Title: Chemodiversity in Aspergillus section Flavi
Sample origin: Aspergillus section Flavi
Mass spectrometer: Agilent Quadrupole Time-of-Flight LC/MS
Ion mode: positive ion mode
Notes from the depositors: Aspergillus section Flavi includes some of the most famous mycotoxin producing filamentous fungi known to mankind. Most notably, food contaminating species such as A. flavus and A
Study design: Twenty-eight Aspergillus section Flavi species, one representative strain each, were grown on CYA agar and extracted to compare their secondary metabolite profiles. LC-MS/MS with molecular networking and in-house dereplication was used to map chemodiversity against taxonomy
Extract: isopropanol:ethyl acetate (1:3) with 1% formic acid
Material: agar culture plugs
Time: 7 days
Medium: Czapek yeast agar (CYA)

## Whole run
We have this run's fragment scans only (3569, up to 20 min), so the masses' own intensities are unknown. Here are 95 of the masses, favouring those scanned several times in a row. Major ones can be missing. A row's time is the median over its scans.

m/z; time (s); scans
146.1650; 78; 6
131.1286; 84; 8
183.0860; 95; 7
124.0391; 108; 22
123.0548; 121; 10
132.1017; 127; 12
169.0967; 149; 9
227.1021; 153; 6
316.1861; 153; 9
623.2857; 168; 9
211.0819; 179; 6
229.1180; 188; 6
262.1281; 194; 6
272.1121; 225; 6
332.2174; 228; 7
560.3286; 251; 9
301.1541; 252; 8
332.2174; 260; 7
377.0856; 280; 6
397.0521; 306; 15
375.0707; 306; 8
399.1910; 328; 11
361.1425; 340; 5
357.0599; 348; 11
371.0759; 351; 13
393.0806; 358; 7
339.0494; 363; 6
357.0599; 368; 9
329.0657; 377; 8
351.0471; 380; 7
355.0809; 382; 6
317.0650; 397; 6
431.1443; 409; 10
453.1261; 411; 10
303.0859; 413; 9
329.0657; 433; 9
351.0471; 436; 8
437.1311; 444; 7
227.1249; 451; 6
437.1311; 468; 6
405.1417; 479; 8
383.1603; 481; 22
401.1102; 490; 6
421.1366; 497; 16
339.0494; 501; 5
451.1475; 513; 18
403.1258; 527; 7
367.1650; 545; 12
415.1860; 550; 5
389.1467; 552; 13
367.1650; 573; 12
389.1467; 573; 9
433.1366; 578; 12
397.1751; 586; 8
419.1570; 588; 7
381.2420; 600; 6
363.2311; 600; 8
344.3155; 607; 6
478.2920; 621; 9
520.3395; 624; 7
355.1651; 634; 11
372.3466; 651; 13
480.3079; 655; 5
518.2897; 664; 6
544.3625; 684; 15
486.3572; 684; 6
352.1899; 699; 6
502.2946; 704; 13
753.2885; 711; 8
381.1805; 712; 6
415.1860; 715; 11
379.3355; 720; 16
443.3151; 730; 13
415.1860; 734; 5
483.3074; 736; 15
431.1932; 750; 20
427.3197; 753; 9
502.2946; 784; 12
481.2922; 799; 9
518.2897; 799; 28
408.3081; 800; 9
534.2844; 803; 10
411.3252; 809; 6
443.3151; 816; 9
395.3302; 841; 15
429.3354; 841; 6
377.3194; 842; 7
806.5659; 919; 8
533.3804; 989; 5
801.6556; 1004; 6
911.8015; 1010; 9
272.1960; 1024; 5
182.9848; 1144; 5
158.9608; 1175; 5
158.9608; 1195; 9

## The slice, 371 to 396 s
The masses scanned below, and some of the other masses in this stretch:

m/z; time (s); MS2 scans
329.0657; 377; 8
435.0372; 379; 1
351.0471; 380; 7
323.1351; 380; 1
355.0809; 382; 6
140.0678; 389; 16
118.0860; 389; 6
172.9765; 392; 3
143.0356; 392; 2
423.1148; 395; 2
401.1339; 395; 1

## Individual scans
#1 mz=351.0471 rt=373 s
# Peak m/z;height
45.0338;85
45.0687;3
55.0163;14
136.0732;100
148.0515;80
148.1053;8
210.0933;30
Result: Best ion formula, uncertain: C17H12NaO7+. This scan alone may not settle the call.
Peak formulas, by exact mass:
148.0515 = C9H8O2+•
45.0338 = C2H5O+

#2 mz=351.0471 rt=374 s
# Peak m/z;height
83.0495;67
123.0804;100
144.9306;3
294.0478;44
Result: Best ion formula, uncertain: C17H12NaO7+.
Peak formulas, by exact mass:
294.0478 = C15H11NaO5+•
83.0495 = C5H7O+

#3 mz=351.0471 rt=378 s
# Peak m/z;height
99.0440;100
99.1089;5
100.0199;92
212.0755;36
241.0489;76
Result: Best ion formula, uncertain: C17H12NaO7+. This scan alone may not settle the call.
Peak formulas, by exact mass:
241.0489 = C14H9O4+
99.0440 = C5H7O2+

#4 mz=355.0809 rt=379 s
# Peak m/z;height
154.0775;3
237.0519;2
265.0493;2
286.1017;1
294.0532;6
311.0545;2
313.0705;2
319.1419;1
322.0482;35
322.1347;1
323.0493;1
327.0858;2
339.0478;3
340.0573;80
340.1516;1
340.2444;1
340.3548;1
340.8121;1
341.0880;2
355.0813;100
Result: Likely formula C19H14O7 ([M+H]+, ion C19H15O7+). This scan alone may not settle the call.
Peak formulas, by exact mass:
355.0813 = C19H15O7+ (precursor)
340.0573 = C18H12O7+•

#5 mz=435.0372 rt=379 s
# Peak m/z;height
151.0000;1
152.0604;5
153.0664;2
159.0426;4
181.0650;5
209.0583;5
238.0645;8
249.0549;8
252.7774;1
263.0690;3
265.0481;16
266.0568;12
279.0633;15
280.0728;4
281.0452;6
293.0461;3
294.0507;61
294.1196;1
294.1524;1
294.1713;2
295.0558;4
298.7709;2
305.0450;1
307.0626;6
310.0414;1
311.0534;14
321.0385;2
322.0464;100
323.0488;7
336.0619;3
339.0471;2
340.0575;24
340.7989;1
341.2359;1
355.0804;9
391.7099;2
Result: Likely formula C19H14O10S ([M+H]+, ion C19H15O10S+).
Peak formulas, by exact mass:
355.0804 = C19H15O7+ loss of SO3
340.0575 = C18H12O7+•
322.0464 = C18H10O6+•
311.0534 = C17H11O6+
294.0507 = C17H10O5+•
279.0633 = C17H11O4+
266.0568 = C16H10O4+•
265.0481 = C16H9O4+
249.0549 = C16H9O3+
209.0583 = C14H9O2+
181.0650 = C13H9O+

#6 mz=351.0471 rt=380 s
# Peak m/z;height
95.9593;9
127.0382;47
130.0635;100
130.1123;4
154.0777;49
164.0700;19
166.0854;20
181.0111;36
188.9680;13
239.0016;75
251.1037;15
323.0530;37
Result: Best ion formula, uncertain: C17H12NaO7+. This scan alone may not settle the call.

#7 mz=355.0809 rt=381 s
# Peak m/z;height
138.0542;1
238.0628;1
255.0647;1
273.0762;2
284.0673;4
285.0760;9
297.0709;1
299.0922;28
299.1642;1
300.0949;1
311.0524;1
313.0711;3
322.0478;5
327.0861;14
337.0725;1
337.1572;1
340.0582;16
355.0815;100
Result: Likely formula C19H14O7 ([M+H]+, ion C19H15O7+).
Candidates for C19H14O7 [M+H]+, with the chance of each:
COc1cccc2oc3c4c(cc(OC)c3c(=O)c12)OC1OC2OC2C41 (0.18)
COc1cccc2oc3c4c(cc(OC)c3c(=O)c12)OC1OC=CC41O (0.17)
COc1ccc(O)c2c(=O)c3c(OC)c4c(cc3oc12)C1C=COC1O4 (0.06)
not listed (0.59)
Peak formulas, by exact mass:
355.0815 = C19H15O7+ (precursor)
340.0582 = C18H12O7+•
327.0861 = C18H15O6+ loss of CO
322.0478 = C18H10O6+•
313.0711 = C17H13O6+ loss of C2H2O
285.0760 = C16H13O5+ loss of C3H2O2
284.0673 = C16H12O5+•
273.0762 = C15H13O5+ loss of C4H2O2

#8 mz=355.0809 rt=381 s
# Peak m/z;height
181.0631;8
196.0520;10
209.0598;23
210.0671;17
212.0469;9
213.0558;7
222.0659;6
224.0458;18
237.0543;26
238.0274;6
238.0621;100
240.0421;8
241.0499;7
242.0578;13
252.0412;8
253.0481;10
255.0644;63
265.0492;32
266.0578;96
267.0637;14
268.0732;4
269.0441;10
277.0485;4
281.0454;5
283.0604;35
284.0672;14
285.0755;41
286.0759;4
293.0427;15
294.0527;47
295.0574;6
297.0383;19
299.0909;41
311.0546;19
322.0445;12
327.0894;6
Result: Likely formula C19H14O7 ([M+H]+, ion C19H15O7+).
Peak formulas, by exact mass:
311.0546 = C17H11O6+ loss of C2H4O
299.0909 = C17H15O5+ loss of C2O2
297.0383 = C16H9O6+ loss of C3H6O
294.0527 = C17H10O5+•
293.0427 = C17H9O5+ loss of C2H6O2
285.0755 = C16H13O5+ loss of C3H2O2
284.0672 = C16H12O5+•
283.0604 = C16H11O5+ loss of C3H4O2
277.0485 = C17H9O4+ loss of C2H6O3
269.0441 = C15H9O5+ loss of C4H6O2
266.0578 = C16H10O4+•
265.0492 = C16H9O4+ loss of C3H6O3
255.0644 = C15H11O4+
253.0481 = C15H9O4+
242.0578 = C14H10O4+•
241.0499 = C14H9O4+
238.0621 = C15H10O3+•
237.0543 = C15H9O3+
224.0458 = C14H8O3+•
210.0671 = C14H10O2+•
209.0598 = C14H9O2+
196.0520 = C13H8O2+•

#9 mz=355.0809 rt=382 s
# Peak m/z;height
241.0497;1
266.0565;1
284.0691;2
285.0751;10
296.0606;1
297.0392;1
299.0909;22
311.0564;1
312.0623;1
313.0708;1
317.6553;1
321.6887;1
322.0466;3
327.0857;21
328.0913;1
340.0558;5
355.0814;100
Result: Likely formula C19H14O7 ([M+H]+, ion C19H15O7+).
Candidates for C19H14O7 [M+H]+, with the chance of each:
COc1cccc2oc3c4c(cc(OC)c3c(=O)c12)OC1OC2OC2C41 (0.18)
COc1cccc2oc3c4c(cc(OC)c3c(=O)c12)OC1OC=CC41O (0.17)
COc1ccc(O)c2c(=O)c3c(OC)c4c(cc3oc12)C1C=COC1O4 (0.06)
not listed (0.59)
Peak formulas, by exact mass:
355.0814 = C19H15O7+ (precursor)
340.0558 = C18H12O7+•
327.0857 = C18H15O6+ loss of CO
322.0466 = C18H10O6+•
313.0708 = C17H13O6+ loss of C2H2O
299.0909 = C17H15O5+ loss of C2O2
297.0392 = C16H9O6+ loss of C3H6O
285.0751 = C16H13O5+ loss of C3H2O2
241.0497 = C14H9O4+

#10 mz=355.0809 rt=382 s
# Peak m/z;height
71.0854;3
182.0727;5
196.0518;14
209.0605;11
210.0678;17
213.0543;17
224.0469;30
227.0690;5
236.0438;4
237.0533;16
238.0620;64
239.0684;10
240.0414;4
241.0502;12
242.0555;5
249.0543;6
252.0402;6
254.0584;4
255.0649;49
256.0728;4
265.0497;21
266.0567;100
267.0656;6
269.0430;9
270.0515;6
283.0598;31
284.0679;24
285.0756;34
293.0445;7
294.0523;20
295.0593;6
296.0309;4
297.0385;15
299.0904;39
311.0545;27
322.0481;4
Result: Likely formula C19H14O7 ([M+H]+, ion C19H15O7+).
Peak formulas, by exact mass:
311.0545 = C17H11O6+ loss of C2H4O
299.0904 = C17H15O5+ loss of C2O2
297.0385 = C16H9O6+ loss of C3H6O
295.0593 = C17H11O5+ loss of C2H4O2
294.0523 = C17H10O5+•
293.0445 = C17H9O5+ loss of C2H6O2
285.0756 = C16H13O5+ loss of C3H2O2
284.0679 = C16H12O5+•
283.0598 = C16H11O5+ loss of C3H4O2
269.0430 = C15H9O5+ loss of C4H6O2
267.0656 = C16H11O4+ loss of C3H4O3
266.0567 = C16H10O4+•
265.0497 = C16H9O4+ loss of C3H6O3
255.0649 = C15H11O4+
249.0543 = C16H9O3+
238.0620 = C15H10O3+•
237.0533 = C15H9O3+
227.0690 = C14H11O3+
224.0469 = C14H8O3+•
213.0543 = C13H9O3+
210.0678 = C14H10O2+•
196.0518 = C13H8O2+•

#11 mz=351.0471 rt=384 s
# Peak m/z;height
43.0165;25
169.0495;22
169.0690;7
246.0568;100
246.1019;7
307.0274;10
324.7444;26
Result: Best ion formula, uncertain: C17H12NaO7+. This scan alone may not settle the call. Much of the strong signal is not assigned to this ion.

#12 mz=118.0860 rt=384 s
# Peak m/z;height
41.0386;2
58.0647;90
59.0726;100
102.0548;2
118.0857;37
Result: Composition C5H12NO2+; not identified further.
Peak formulas, by exact mass:
118.0857 = C5H12NO2+ (precursor)
58.0647 = C3H8N+ loss of C2H4O2

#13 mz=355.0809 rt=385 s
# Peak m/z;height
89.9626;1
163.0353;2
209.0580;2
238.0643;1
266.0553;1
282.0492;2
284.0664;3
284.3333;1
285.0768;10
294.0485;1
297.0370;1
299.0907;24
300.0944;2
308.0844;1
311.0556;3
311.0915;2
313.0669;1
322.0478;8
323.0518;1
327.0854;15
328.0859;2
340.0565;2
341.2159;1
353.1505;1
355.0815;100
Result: Likely formula C19H14O7 ([M+H]+, ion C19H15O7+).
Candidates for C19H14O7 [M+H]+, with the chance of each:
COc1cccc2oc3c4c(cc(OC)c3c(=O)c12)OC1OC2OC2C41 (0.18)
COc1cccc2oc3c4c(cc(OC)c3c(=O)c12)OC1OC=CC41O (0.17)
COc1ccc(O)c2c(=O)c3c(OC)c4c(cc3oc12)C1C=COC1O4 (0.06)
not listed (0.59)
Peak formulas, by exact mass:
355.0815 = C19H15O7+ (precursor)
327.0854 = C18H15O6+ loss of CO
322.0478 = C18H10O6+•
311.0915 = C18H15O5+ loss of CO2
311.0556 = C17H11O6+ loss of C2H4O
299.0907 = C17H15O5+ loss of C2O2
284.0664 = C16H12O5+•

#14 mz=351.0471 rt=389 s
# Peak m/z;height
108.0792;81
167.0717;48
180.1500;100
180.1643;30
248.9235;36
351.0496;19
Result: Best ion formula, uncertain: C17H12NaO7+. This scan alone may not settle the call. Much of the strong signal is not assigned to this ion.

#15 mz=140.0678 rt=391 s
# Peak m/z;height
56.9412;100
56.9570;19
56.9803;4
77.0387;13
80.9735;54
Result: Best ion formula, uncertain: C5H11NNaO2+. This scan alone may not settle the call. Much of the strong signal is not assigned to this ion.

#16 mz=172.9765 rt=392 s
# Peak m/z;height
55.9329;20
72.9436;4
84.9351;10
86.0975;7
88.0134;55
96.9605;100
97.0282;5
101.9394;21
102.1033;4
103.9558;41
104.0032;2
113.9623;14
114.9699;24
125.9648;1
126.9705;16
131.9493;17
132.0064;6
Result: Reads as iron adduct ion (FeC4H7NO3+).

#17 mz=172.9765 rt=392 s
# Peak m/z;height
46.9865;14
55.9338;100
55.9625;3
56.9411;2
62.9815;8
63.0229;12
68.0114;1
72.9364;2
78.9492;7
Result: Likely inorganic or metal-containing ion.

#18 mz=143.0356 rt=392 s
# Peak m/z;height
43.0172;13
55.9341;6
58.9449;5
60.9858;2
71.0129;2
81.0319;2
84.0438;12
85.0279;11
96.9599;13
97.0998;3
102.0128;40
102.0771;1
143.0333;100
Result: No confident match or formula.

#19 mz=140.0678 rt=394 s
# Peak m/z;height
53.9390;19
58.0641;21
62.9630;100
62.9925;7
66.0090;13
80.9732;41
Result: Best ion formula, uncertain: C5H11NNaO2+. This scan alone may not settle the call. Much of the strong signal is not assigned to this ion.

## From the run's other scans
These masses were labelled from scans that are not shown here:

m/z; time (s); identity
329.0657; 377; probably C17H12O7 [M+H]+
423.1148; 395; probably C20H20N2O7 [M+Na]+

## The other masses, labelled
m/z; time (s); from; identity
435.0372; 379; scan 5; probably C19H14O10S [M+H]+
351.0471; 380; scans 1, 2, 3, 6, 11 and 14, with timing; probably [M+Na]+ of the molecule that gives 329.0657 (C17H12O7)
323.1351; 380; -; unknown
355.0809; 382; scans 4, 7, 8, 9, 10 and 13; probably C19H14O7 [M+H]+
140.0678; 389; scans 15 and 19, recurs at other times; tentatively C5H11NNaO2+ (the spectrum may be mixed) (perhaps background, or a peak's tail)
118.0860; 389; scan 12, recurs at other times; C5H12NO2+ (perhaps background, or a peak's tail)
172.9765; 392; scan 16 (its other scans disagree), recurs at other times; probably an iron adduct ion (perhaps background, or a peak's tail)
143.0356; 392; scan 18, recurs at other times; unknown (perhaps background, or a peak's tail)
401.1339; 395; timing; probably [M+H]+ of the molecule that gives 423.1148 (C20H20N2O7)

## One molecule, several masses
- At 377 s, 2 masses probably come from one molecule, C17H12O7: 329.0657 [M+H]+ and 351.0471 [M+Na]+.
- At 395 s, 2 masses probably come from one molecule, C20H20N2O7: 423.1148 [M+Na]+ and 401.1339 [M+H]+.